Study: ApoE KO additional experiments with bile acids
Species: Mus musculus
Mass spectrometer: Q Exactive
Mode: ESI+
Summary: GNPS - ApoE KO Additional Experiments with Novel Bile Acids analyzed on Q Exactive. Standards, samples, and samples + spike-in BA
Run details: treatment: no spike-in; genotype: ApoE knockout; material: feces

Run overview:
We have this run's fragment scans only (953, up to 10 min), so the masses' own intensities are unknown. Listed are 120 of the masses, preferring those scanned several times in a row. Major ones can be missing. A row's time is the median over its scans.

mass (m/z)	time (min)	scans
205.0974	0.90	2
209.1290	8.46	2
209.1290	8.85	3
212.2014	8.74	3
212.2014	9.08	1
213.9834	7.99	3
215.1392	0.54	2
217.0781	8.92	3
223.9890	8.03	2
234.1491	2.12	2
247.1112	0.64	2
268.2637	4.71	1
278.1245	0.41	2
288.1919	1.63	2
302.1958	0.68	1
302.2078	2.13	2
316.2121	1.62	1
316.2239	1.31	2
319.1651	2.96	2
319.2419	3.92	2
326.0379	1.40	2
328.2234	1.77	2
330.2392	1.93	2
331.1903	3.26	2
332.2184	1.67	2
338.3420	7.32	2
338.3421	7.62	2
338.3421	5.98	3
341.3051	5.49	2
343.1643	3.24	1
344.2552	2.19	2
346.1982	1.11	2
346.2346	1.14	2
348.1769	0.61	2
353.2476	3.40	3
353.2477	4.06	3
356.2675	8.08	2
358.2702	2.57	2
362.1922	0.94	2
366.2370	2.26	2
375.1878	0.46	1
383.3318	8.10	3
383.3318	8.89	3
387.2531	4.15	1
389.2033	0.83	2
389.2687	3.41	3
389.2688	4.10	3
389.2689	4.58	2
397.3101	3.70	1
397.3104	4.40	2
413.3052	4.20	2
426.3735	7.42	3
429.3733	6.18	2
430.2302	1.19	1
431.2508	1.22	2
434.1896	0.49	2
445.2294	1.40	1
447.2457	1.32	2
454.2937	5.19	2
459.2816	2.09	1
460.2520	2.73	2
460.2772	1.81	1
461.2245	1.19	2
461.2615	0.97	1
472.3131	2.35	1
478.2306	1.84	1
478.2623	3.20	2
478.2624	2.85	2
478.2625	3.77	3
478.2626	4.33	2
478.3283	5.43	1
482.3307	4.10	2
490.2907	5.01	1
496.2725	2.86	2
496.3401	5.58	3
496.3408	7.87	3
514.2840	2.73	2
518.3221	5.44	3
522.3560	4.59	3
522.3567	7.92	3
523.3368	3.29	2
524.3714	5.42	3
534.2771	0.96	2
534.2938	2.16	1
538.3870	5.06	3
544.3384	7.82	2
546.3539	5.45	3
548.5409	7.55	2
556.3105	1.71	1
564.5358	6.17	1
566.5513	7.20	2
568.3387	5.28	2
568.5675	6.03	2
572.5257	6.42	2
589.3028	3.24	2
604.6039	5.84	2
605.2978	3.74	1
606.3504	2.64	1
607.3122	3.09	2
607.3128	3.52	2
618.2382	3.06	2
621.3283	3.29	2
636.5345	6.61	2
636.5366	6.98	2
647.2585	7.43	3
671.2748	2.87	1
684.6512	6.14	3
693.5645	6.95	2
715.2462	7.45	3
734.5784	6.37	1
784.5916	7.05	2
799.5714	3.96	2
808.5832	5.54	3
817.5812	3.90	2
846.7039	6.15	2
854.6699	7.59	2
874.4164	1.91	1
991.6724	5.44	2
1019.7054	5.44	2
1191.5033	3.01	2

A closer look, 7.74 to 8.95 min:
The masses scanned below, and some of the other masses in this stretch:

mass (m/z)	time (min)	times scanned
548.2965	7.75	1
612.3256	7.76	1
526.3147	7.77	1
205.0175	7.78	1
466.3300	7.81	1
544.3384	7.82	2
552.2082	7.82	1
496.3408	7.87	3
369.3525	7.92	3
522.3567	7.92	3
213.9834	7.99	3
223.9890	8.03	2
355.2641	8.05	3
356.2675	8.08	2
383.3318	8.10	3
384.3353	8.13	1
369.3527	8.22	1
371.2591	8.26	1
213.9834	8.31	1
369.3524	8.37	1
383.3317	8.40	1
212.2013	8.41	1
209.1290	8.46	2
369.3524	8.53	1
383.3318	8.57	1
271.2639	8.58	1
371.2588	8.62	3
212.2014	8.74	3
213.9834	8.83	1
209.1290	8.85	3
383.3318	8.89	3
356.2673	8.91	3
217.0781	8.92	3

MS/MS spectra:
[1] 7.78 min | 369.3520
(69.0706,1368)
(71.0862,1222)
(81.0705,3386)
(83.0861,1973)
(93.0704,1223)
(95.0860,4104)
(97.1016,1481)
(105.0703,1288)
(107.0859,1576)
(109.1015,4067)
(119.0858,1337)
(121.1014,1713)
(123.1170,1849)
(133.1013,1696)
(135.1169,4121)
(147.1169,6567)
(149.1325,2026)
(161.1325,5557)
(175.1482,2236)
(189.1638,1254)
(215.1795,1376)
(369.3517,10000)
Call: Ion formula C27H45+; adduct and structure open. Class: Steroids and steroid derivatives.
Peak formulas, by exact mass:
- 69.0706 = C5H9+
- 71.0862 = C5H11+
- 81.0705 = C6H9+
- 83.0861 = C6H11+
- 93.0704 = C7H9+
- 95.0860 = C7H11+
- 97.1016 = C7H13+
- 105.0703 = C8H9+
- 107.0859 = C8H11+
- 109.1015 = C8H13+
- 119.0858 = C9H11+
- 121.1014 = C9H13+
- 123.1170 = C9H15+
- 133.1013 = C10H13+
- 135.1169 = C10H15+
- 147.1169 = C11H15+
- 149.1325 = C11H17+
- 161.1325 = C12H17+
- 175.1482 = C13H19+
- 189.1638 = C14H21+
- 215.1795 = C16H23+
- 369.3517 = precursor

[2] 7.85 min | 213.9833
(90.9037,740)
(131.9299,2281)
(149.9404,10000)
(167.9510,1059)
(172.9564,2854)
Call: Likely inorganic or metal-containing ion.

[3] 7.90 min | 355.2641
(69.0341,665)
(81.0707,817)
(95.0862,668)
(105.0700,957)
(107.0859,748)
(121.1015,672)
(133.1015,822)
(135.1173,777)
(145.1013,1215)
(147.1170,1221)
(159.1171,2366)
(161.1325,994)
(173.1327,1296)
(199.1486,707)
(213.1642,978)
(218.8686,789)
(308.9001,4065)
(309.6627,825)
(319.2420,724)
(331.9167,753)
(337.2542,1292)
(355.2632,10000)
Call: Ion formula C24H35O2+; adduct and structure open. Class: Steroids and steroid derivatives.
Peak formulas, by exact mass:
- 69.0341 = C4H5O+
- 81.0707 = C6H9+
- 95.0862 = C7H11+
- 105.0700 = C8H9+
- 107.0859 = C8H11+
- 121.1015 = C9H13+
- 133.1015 = C10H13+
- 135.1173 = C10H15+
- 145.1013 = C11H13+
- 147.1170 = C11H15+
- 159.1171 = C12H15+
- 161.1325 = C12H17+
- 173.1327 = C13H17+
- 199.1486 = C15H19+
- 213.1642 = C16H21+
- 319.2420 = C24H31+ (2 H2O lost)
- 337.2542 = C24H33O+ (H2O lost)
- 355.2632 = precursor

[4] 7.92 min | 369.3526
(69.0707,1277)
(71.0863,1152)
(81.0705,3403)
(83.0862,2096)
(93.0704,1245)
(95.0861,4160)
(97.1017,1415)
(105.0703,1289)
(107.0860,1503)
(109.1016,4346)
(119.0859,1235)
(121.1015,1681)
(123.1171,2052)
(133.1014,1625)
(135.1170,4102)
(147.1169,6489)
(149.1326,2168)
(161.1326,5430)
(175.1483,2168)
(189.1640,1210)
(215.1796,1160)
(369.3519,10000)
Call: Ion formula C27H45+; adduct and structure open. Class: Steroids and steroid derivatives.
Peak formulas, by exact mass:
- 69.0707 = C5H9+
- 71.0863 = C5H11+
- 81.0705 = C6H9+
- 83.0862 = C6H11+
- 93.0704 = C7H9+
- 95.0861 = C7H11+
- 97.1017 = C7H13+
- 105.0703 = C8H9+
- 107.0860 = C8H11+
- 109.1016 = C8H13+
- 119.0859 = C9H11+
- 121.1015 = C9H13+
- 123.1171 = C9H15+
- 133.1014 = C10H13+
- 135.1170 = C10H15+
- 147.1169 = C11H15+
- 149.1326 = C11H17+
- 161.1326 = C12H17+
- 175.1483 = C13H19+
- 189.1640 = C14H21+
- 215.1796 = C16H23+
- 369.3519 = precursor

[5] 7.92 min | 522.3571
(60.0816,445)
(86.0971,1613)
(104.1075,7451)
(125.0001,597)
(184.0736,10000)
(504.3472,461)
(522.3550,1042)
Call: Level 3: LPC 18:1 | C26H52NO7P | [M+H]+. The chain is known only by its carbons and double bonds.
Peak formulas, by exact mass:
- 60.0816 = C3H10N+
- 86.0971 = C5H12N+
- 104.1075 = C5H14NO+
- 125.0001 = C2H6O4P+
- 184.0736 = C5H15NO4P+
- 504.3472 = C26H51NO6P+ (H2O lost)
- 522.3550 = precursor

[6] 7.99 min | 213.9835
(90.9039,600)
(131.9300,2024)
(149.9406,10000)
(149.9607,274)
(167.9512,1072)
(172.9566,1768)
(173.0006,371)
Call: Likely inorganic or metal-containing ion.

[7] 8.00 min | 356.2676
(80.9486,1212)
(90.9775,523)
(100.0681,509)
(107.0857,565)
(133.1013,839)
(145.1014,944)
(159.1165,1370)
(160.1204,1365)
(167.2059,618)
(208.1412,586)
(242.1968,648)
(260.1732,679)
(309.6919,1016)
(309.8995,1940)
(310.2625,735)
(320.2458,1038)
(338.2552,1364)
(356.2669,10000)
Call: Tentative composition C24H35O2+. The selected precursor is its M+1 isotope peak.

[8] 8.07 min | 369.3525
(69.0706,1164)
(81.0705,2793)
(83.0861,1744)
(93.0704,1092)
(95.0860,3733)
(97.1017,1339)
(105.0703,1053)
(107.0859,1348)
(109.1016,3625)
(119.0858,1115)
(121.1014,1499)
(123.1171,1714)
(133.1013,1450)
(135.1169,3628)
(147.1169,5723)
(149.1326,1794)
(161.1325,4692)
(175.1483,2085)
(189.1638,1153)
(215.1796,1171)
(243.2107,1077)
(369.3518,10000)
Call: Ion formula C27H45+; adduct and structure open. Class: Steroids and steroid derivatives.
Peak formulas, by exact mass:
- 69.0706 = C5H9+
- 81.0705 = C6H9+
- 83.0861 = C6H11+
- 93.0704 = C7H9+
- 95.0860 = C7H11+
- 97.1017 = C7H13+
- 105.0703 = C8H9+
- 107.0859 = C8H11+
- 109.1016 = C8H13+
- 119.0858 = C9H11+
- 121.1014 = C9H13+
- 123.1171 = C9H15+
- 133.1013 = C10H13+
- 135.1169 = C10H15+
- 147.1169 = C11H15+
- 149.1326 = C11H17+
- 161.1325 = C12H17+
- 175.1483 = C13H19+
- 189.1638 = C14H21+
- 215.1796 = C16H23+
- 243.2107 = C18H27+
- 369.3518 = precursor

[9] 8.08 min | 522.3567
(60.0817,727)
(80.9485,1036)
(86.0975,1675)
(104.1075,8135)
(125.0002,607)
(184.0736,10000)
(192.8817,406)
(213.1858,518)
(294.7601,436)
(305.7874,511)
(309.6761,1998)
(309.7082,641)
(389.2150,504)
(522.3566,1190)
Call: Fragments are those of a lysophosphatidylcholine. Mass fits LPC 18:1, C26H52NO7P, as [M+H]+. Double-bond position and branching are not determined.
Peak formulas, by exact mass:
- 60.0817 = C3H10N+
- 86.0975 = C5H12N+
- 104.1075 = C5H14NO+
- 125.0002 = C2H6O4P+
- 184.0736 = C5H15NO4P+
- 213.1858 = C13H25O2+
- 522.3566 = precursor

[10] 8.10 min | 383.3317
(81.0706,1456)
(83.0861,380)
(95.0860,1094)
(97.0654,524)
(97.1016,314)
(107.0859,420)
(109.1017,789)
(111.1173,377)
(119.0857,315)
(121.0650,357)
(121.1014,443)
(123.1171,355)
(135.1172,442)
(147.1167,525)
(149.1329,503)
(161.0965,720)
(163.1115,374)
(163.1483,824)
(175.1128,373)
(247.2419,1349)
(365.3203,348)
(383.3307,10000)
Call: Tentative: Cholest-4,6-Dien-3-One (C27H42O, [M+H]+), C1CC2C(C=CC3=CC(=O)CCC32C)C2CCC(C(C)CCCC(C)C)C12C, or a close isomer. Ambiguous: CC(C)CCCC(C)C1CCC2C3=CC=C4CC(=O)CCC4(C)C3CCC21C fits too. Belongs to Steroids and steroid derivatives.
Peak formulas, by exact mass:
- 81.0706 = C6H9+
- 83.0861 = C6H11+
- 95.0860 = C7H11+
- 97.0654 = C6H9O+
- 97.1016 = C7H13+
- 107.0859 = C8H11+
- 109.1017 = C8H13+
- 119.0857 = C9H11+
- 121.1014 = C9H13+
- 123.1171 = C9H15+
- 135.1172 = C10H15+
- 147.1167 = C11H15+
- 149.1329 = C11H17+
- 161.0965 = C11H13O+
- 163.1115 = C11H15O+
- 163.1483 = C12H19+
- 175.1128 = C12H15O+
- 247.2419 = C18H31+
- 365.3203 = C27H41+ (H2O lost)
- 383.3307 = precursor

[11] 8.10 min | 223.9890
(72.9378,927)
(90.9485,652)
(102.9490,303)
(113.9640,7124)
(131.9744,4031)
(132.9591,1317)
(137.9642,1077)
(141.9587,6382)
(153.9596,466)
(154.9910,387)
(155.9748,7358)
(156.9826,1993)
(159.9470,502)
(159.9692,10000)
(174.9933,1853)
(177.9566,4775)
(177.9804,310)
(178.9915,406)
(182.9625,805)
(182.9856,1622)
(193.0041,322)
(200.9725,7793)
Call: Likely inorganic or metal-containing ion.

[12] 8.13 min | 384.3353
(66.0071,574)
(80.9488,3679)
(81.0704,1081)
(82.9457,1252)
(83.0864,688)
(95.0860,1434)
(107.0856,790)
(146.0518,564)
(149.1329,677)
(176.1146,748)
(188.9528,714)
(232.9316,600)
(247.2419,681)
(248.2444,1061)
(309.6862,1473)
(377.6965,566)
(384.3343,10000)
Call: Fragments with one fitting formula: 149.1329 C11H17+, 107.0856 C8H11+, 95.0860 C7H11+, 83.0864 C6H11+, 81.0704 C6H9+.

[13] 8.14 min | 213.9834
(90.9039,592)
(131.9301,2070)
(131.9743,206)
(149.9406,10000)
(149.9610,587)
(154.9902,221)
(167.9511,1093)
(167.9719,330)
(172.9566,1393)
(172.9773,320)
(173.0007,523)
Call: Likely inorganic or metal-containing ion.

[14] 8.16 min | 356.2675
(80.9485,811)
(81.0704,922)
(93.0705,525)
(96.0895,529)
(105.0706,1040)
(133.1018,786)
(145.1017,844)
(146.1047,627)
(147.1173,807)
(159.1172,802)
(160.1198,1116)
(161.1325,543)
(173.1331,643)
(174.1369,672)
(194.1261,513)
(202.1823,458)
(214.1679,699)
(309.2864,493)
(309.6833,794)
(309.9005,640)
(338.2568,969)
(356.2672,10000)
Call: Tentative composition C24H35O2+. The selected precursor is its M+1 isotope peak.

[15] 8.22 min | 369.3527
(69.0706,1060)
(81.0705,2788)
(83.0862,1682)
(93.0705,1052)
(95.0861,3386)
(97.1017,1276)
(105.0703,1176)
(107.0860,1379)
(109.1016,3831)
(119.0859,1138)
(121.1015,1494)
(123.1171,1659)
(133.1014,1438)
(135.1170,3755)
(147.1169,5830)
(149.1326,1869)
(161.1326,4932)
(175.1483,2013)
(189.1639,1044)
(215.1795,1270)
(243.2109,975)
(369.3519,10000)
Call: Ion formula C27H45+; adduct and structure open. Class: Steroids and steroid derivatives.
Peak formulas, by exact mass:
- 69.0706 = C5H9+
- 81.0705 = C6H9+
- 83.0862 = C6H11+
- 93.0705 = C7H9+
- 95.0861 = C7H11+
- 97.1017 = C7H13+
- 105.0703 = C8H9+
- 107.0860 = C8H11+
- 109.1016 = C8H13+
- 119.0859 = C9H11+
- 121.1015 = C9H13+
- 123.1171 = C9H15+
- 133.1014 = C10H13+
- 135.1170 = C10H15+
- 147.1169 = C11H15+
- 149.1326 = C11H17+
- 161.1326 = C12H17+
- 175.1483 = C13H19+
- 189.1639 = C14H21+
- 215.1795 = C16H23+
- 243.2109 = C18H27+
- 369.3519 = precursor

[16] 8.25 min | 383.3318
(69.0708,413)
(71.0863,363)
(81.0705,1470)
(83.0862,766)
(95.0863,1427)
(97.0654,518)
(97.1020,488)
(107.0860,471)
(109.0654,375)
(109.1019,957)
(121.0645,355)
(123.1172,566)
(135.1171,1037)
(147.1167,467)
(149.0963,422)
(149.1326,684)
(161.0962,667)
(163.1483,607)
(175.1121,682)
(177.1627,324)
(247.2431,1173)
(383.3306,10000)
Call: C27H43O+; most likely C27H42O as [M+H]+. No structure assigned. Class: Steroids and steroid derivatives.
Structure candidates for C27H42O [M+H]+, most likely first:
- 3,5-cholestadien-7-one, CC(C)CCCC(C)C1CCC2C3C(=O)C=C4C=CCCC4(C)C3CCC12C: 0.20
- CC(C)CCCC(C)C1CCC2C3=CC=C4CC(=O)CCC4(C)C3CCC21C: 0.18
- something else: 0.62
Peak formulas, by exact mass:
- 69.0708 = C5H9+
- 71.0863 = C5H11+
- 81.0705 = C6H9+
- 83.0862 = C6H11+
- 95.0863 = C7H11+
- 97.0654 = C6H9O+
- 97.1020 = C7H13+
- 107.0860 = C8H11+
- 109.0654 = C7H9O+
- 109.1019 = C8H13+
- 121.0645 = C8H9O+
- 123.1172 = C9H15+
- 135.1171 = C10H15+
- 147.1167 = C11H15+
- 149.0963 = C10H13O+
- 149.1326 = C11H17+
- 161.0962 = C11H13O+
- 163.1483 = C12H19+
- 175.1121 = C12H15O+
- 247.2431 = C18H31+
- 383.3306 = precursor

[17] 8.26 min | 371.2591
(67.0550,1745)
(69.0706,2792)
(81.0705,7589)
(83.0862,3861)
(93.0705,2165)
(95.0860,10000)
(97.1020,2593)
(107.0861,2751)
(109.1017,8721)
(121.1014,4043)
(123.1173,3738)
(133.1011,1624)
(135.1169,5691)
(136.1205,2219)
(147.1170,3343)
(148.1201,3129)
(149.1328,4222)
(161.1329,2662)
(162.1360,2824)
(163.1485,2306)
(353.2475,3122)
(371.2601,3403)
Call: Ion formula C24H35O3+; adduct and structure open.
Peak formulas, by exact mass:
- 67.0550 = C5H7+
- 69.0706 = C5H9+
- 81.0705 = C6H9+
- 83.0862 = C6H11+
- 93.0705 = C7H9+
- 95.0860 = C7H11+
- 97.1020 = C7H13+
- 107.0861 = C8H11+
- 109.1017 = C8H13+
- 121.1014 = C9H13+
- 123.1173 = C9H15+
- 133.1011 = C10H13+
- 135.1169 = C10H15+
- 147.1170 = C11H15+
- 149.1328 = C11H17+
- 161.1329 = C12H17+
- 163.1485 = C12H19+
- 353.2475 = C24H33O2+ (H2O lost)
- 371.2601 = precursor

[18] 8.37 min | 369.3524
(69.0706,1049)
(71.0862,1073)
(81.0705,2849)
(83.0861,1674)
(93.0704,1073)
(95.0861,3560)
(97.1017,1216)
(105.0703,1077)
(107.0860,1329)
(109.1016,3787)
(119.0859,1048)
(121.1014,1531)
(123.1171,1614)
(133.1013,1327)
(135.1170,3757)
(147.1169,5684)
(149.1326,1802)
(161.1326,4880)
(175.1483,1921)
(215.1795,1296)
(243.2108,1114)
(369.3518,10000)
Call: Ion formula C27H45+; adduct and structure open. Class: Steroids and steroid derivatives.
Peak formulas, by exact mass:
- 69.0706 = C5H9+
- 71.0862 = C5H11+
- 81.0705 = C6H9+
- 83.0861 = C6H11+
- 93.0704 = C7H9+
- 95.0861 = C7H11+
- 97.1017 = C7H13+
- 105.0703 = C8H9+
- 107.0860 = C8H11+
- 109.1016 = C8H13+
- 119.0859 = C9H11+
- 121.1014 = C9H13+
- 123.1171 = C9H15+
- 133.1013 = C10H13+
- 135.1170 = C10H15+
- 147.1169 = C11H15+
- 149.1326 = C11H17+
- 161.1326 = C12H17+
- 175.1483 = C13H19+
- 215.1795 = C16H23+
- 243.2108 = C18H27+
- 369.3518 = precursor

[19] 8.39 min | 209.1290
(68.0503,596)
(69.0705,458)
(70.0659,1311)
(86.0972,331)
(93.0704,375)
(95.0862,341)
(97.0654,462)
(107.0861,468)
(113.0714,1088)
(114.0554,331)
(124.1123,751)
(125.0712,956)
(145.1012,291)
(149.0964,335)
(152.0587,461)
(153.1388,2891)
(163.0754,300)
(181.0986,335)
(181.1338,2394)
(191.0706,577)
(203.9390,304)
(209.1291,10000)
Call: Ion formula C11H17N2O2+; adduct and structure open. Class: Carboxylic acids and derivatives.
Peak formulas, by exact mass:
- 68.0503 = C4H6N+
- 69.0705 = C5H9+
- 70.0659 = C4H8N+
- 86.0972 = C5H12N+
- 93.0704 = C7H9+
- 95.0862 = C7H11+
- 97.0654 = C6H9O+
- 107.0861 = C8H11+
- 113.0714 = C5H9N2O+ (C6H8O lost)
- 114.0554 = C5H8NO2+ (C6H9N lost)
- 124.1123 = C8H14N+ (C3H3NO2 lost)
- 125.0712 = C6H9N2O+ (C5H8O lost)
- 149.0964 = C10H13O+ (CH4N2O lost)
- 152.0587 = C7H8N2O2+•
- 153.1388 = C9H17N2+ (C2O2 lost)
- 163.0754 = C10H11O2+ (CH6N2 lost)
- 181.1338 = C10H17N2O+ (CO lost)
- 209.1291 = precursor

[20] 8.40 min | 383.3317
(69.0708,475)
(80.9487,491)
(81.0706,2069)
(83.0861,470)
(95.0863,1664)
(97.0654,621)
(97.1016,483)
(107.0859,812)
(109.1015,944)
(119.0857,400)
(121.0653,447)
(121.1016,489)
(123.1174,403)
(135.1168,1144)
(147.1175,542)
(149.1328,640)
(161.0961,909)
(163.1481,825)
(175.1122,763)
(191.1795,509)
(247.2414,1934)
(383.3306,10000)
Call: C27H43O+; most likely C27H42O as [M+H]+. No structure assigned. Class: Steroids and steroid derivatives.
Structure candidates for C27H42O [M+H]+, most likely first:
- 3,5-cholestadien-7-one, CC(C)CCCC(C)C1CCC2C3C(=O)C=C4C=CCCC4(C)C3CCC12C: 0.20
- CC(C)CCCC(C)C1CCC2C3=CC=C4CC(=O)CCC4(C)C3CCC21C: 0.18
- something else: 0.62
Peak formulas, by exact mass:
- 69.0708 = C5H9+
- 81.0706 = C6H9+
- 83.0861 = C6H11+
- 95.0863 = C7H11+
- 97.0654 = C6H9O+
- 97.1016 = C7H13+
- 107.0859 = C8H11+
- 109.1015 = C8H13+
- 119.0857 = C9H11+
- 121.0653 = C8H9O+
- 121.1016 = C9H13+
- 123.1174 = C9H15+
- 135.1168 = C10H15+
- 147.1175 = C11H15+
- 149.1328 = C11H17+
- 161.0961 = C11H13O+
- 163.1481 = C12H19+
- 175.1122 = C12H15O+
- 191.1795 = C14H23+
- 383.3306 = precursor

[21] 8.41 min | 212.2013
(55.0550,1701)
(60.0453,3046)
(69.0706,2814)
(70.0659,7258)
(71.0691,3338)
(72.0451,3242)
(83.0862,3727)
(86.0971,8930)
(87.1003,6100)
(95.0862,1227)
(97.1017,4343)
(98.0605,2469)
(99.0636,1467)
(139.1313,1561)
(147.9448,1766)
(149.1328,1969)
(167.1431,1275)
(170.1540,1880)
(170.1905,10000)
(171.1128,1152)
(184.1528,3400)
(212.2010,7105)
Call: C13H26NO+; most likely C13H25NO as [M+H]+. No structure assigned.
Structure candidates for C13H25NO [M+H]+, most likely first:
- N-undec-10-enylacetamide, C=CCCCCCCCCCNC(C)=O: 0.32
- something else: 0.68
Peak formulas, by exact mass:
- 55.0550 = C4H7+
- 60.0453 = C2H6NO+
- 69.0706 = C5H9+
- 70.0659 = C4H8N+
- 72.0451 = C3H6NO+
- 83.0862 = C6H11+
- 86.0971 = C5H12N+
- 95.0862 = C7H11+
- 97.1017 = C7H13+
- 98.0605 = C5H8NO+
- 149.1328 = C11H17+
- 167.1431 = C11H19O+ (C2H7N lost)
- 170.1540 = C10H20NO+ (C3H6 lost)
- 170.1905 = C11H24N+ (C2H2O lost)
- 212.2010 = precursor

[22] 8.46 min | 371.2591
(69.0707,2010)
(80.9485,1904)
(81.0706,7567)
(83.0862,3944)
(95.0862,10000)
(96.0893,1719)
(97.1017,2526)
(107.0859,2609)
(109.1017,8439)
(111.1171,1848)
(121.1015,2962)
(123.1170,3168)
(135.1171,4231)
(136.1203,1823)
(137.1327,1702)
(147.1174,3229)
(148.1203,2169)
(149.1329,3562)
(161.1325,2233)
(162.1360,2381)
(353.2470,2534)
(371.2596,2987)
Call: Ion formula C24H35O3+; adduct and structure open.
Peak formulas, by exact mass:
- 69.0707 = C5H9+
- 81.0706 = C6H9+
- 83.0862 = C6H11+
- 95.0862 = C7H11+
- 97.1017 = C7H13+
- 107.0859 = C8H11+
- 109.1017 = C8H13+
- 111.1171 = C8H15+
- 121.1015 = C9H13+
- 123.1170 = C9H15+
- 135.1171 = C10H15+
- 137.1327 = C10H17+
- 147.1174 = C11H15+
- 149.1329 = C11H17+
- 161.1325 = C12H17+
- 353.2470 = C24H33O2+ (H2O lost)
- 371.2596 = precursor

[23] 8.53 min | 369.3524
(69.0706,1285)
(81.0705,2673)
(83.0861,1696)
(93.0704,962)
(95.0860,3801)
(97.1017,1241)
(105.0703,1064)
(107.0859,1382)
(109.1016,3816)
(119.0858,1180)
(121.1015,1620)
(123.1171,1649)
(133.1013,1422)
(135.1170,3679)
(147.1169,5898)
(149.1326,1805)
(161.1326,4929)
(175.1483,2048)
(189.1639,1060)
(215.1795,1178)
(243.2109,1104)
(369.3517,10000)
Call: Ion formula C27H45+; adduct and structure open. Class: Steroids and steroid derivatives.
Peak formulas, by exact mass:
- 69.0706 = C5H9+
- 81.0705 = C6H9+
- 83.0861 = C6H11+
- 93.0704 = C7H9+
- 95.0860 = C7H11+
- 97.1017 = C7H13+
- 105.0703 = C8H9+
- 107.0859 = C8H11+
- 109.1016 = C8H13+
- 119.0858 = C9H11+
- 121.1015 = C9H13+
- 123.1171 = C9H15+
- 133.1013 = C10H13+
- 135.1170 = C10H15+
- 147.1169 = C11H15+
- 149.1326 = C11H17+
- 161.1326 = C12H17+
- 175.1483 = C13H19+
- 189.1639 = C14H21+
- 215.1795 = C16H23+
- 243.2109 = C18H27+
- 369.3517 = precursor

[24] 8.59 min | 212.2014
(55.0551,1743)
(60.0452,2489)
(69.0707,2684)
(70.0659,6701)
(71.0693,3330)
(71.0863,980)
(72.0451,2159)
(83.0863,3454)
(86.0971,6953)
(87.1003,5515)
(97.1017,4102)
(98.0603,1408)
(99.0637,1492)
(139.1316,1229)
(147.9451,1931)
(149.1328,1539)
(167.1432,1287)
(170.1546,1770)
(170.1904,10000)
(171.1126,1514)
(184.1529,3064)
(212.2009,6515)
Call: C13H26NO+; most likely C13H25NO as [M+H]+. No structure assigned.
Structure candidates for C13H25NO [M+H]+, most likely first:
- N-undec-10-enylacetamide, C=CCCCCCCCCCNC(C)=O: 0.32
- something else: 0.68
Peak formulas, by exact mass:
- 55.0551 = C4H7+
- 60.0452 = C2H6NO+
- 69.0707 = C5H9+
- 70.0659 = C4H8N+
- 71.0863 = C5H11+
- 72.0451 = C3H6NO+
- 83.0863 = C6H11+
- 86.0971 = C5H12N+
- 97.1017 = C7H13+
- 98.0603 = C5H8NO+
- 149.1328 = C11H17+
- 167.1432 = C11H19O+ (C2H7N lost)
- 170.1546 = C10H20NO+ (C3H6 lost)
- 170.1904 = C11H24N+ (C2H2O lost)
- 212.2009 = precursor

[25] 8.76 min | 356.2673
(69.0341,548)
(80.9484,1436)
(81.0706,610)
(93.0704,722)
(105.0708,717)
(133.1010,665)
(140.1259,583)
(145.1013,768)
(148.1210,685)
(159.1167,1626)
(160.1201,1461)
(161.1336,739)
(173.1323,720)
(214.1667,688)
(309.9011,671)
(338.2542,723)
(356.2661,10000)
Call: Tentative composition C24H35O2+. The selected precursor is its M+1 isotope peak.

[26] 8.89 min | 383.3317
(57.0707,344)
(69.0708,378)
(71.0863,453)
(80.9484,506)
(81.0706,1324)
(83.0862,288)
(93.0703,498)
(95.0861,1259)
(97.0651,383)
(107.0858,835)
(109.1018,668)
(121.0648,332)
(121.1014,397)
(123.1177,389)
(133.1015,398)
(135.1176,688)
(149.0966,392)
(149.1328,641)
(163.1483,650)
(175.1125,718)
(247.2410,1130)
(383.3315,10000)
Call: [M+H]+ of C27H42O, probably Cholest-4,6-Dien-3-One, CC(C)CCCC(C)C1CCC2C3C=CC4=CC(=O)CCC4(C)C3CCC12C.
Structure candidates for C27H42O [M+H]+, most likely first:
- Cholest-4,6-Dien-3-One, CC(C)CCCC(C)C1CCC2C3C=CC4=CC(=O)CCC4(C)C3CCC12C: 0.75
- something else: 0.25
Peak formulas, by exact mass:
- 57.0707 = C4H9+ (piece *CC(C)C)
- 69.0708 = C5H9+
- 71.0863 = C5H11+ (piece *CCC(C)C)
- 81.0706 = C6H9+
- 83.0862 = C6H11+
- 93.0703 = C7H9+
- 95.0861 = C7H11+
- 97.0651 = C6H9O+
- 107.0858 = C8H11+
- 109.1018 = C8H13+
- 121.0648 = C8H9O+
- 121.1014 = C9H13+
- 123.1177 = C9H15+
- 133.1015 = C10H13+
- 135.1176 = C10H15+
- 149.0966 = C10H13O+
- 149.1328 = C11H17+
- 163.1483 = C12H19+
- 175.1125 = C12H15O+
- 383.3315 = precursor

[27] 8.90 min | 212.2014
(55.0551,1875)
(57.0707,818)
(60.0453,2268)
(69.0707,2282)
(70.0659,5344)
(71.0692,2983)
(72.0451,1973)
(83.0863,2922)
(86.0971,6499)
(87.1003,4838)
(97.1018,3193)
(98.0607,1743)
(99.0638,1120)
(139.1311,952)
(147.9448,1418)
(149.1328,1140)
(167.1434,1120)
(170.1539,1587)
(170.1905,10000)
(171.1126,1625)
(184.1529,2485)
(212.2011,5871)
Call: C13H26NO+; most likely C13H25NO as [M+H]+. No structure assigned.
Structure candidates for C13H25NO [M+H]+, most likely first:
- N-undec-10-enylacetamide, C=CCCCCCCCCCNC(C)=O: 0.32
- something else: 0.68
Peak formulas, by exact mass:
- 55.0551 = C4H7+
- 57.0707 = C4H9+
- 60.0453 = C2H6NO+
- 69.0707 = C5H9+
- 70.0659 = C4H8N+
- 72.0451 = C3H6NO+
- 83.0863 = C6H11+
- 86.0971 = C5H12N+
- 97.1018 = C7H13+
- 98.0607 = C5H8NO+
- 149.1328 = C11H17+
- 167.1434 = C11H19O+ (C2H7N lost)
- 170.1539 = C10H20NO+ (C3H6 lost)
- 170.1905 = C11H24N+ (C2H2O lost)
- 212.2011 = precursor

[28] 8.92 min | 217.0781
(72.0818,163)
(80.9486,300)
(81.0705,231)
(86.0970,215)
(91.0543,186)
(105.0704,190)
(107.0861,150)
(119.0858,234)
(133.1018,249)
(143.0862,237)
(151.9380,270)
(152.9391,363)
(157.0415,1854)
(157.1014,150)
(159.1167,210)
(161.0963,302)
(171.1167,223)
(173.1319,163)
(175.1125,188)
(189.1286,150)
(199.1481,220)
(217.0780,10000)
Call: Fragments with one fitting formula: 157.1014 C12H13+, 143.0862 C11H11+, 105.0704 C8H9+, 91.0543 C7H7+.

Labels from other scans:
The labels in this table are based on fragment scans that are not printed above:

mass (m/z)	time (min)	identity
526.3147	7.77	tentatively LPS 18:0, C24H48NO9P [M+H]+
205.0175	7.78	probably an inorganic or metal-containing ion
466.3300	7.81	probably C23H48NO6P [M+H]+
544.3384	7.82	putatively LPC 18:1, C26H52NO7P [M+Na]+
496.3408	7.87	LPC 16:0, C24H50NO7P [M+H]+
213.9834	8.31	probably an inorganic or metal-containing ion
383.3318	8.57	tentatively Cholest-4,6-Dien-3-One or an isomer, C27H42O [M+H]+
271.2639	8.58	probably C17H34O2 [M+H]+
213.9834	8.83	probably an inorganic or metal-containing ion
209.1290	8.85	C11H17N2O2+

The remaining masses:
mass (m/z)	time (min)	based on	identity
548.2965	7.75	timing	probably [M+Na]+ of the molecule that gives 526.3147 (tentatively LPS 18:0)
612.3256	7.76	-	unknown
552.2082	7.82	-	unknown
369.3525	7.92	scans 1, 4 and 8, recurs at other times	C27H45+ (perhaps background, or a peak's tail)
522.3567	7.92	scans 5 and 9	LPC 18:1, C26H52NO7P [M+H]+
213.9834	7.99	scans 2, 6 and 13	probably an inorganic or metal-containing ion
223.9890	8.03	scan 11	probably an inorganic or metal-containing ion
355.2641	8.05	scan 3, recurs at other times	C24H35O2+ (perhaps background, or a peak's tail)
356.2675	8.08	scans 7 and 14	perhaps an isotope peak of C24H35O2+
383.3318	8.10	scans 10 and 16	tentatively Cholest-4,6-Dien-3-One or an isomer, C27H42O [M+H]+
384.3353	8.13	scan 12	unknown
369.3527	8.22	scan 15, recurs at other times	C27H45+ (perhaps background, or a peak's tail)
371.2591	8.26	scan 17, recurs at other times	C24H35O3+ (perhaps background, or a peak's tail)
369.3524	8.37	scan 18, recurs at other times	C27H45+ (perhaps background, or a peak's tail)
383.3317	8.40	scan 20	probably C27H42O [M+H]+
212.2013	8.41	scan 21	probably C13H25NO [M+H]+
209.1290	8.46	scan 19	C11H17N2O2+
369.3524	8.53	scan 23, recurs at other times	C27H45+ (perhaps background, or a peak's tail)
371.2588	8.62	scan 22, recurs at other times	C24H35O3+ (perhaps background, or a peak's tail)
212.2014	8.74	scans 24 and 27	probably C13H25NO [M+H]+
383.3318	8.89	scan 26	likely Cholest-4,6-Dien-3-One, C27H42O [M+H]+
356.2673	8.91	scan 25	perhaps an isotope peak of C24H35O2+
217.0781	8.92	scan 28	unknown

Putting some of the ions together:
- At 7.77 min, 2 masses probably come from one molecule, tentatively LPS 18:0 (C24H48NO9P): 526.3147 [M+H]+ and 548.2965 [M+Na]+.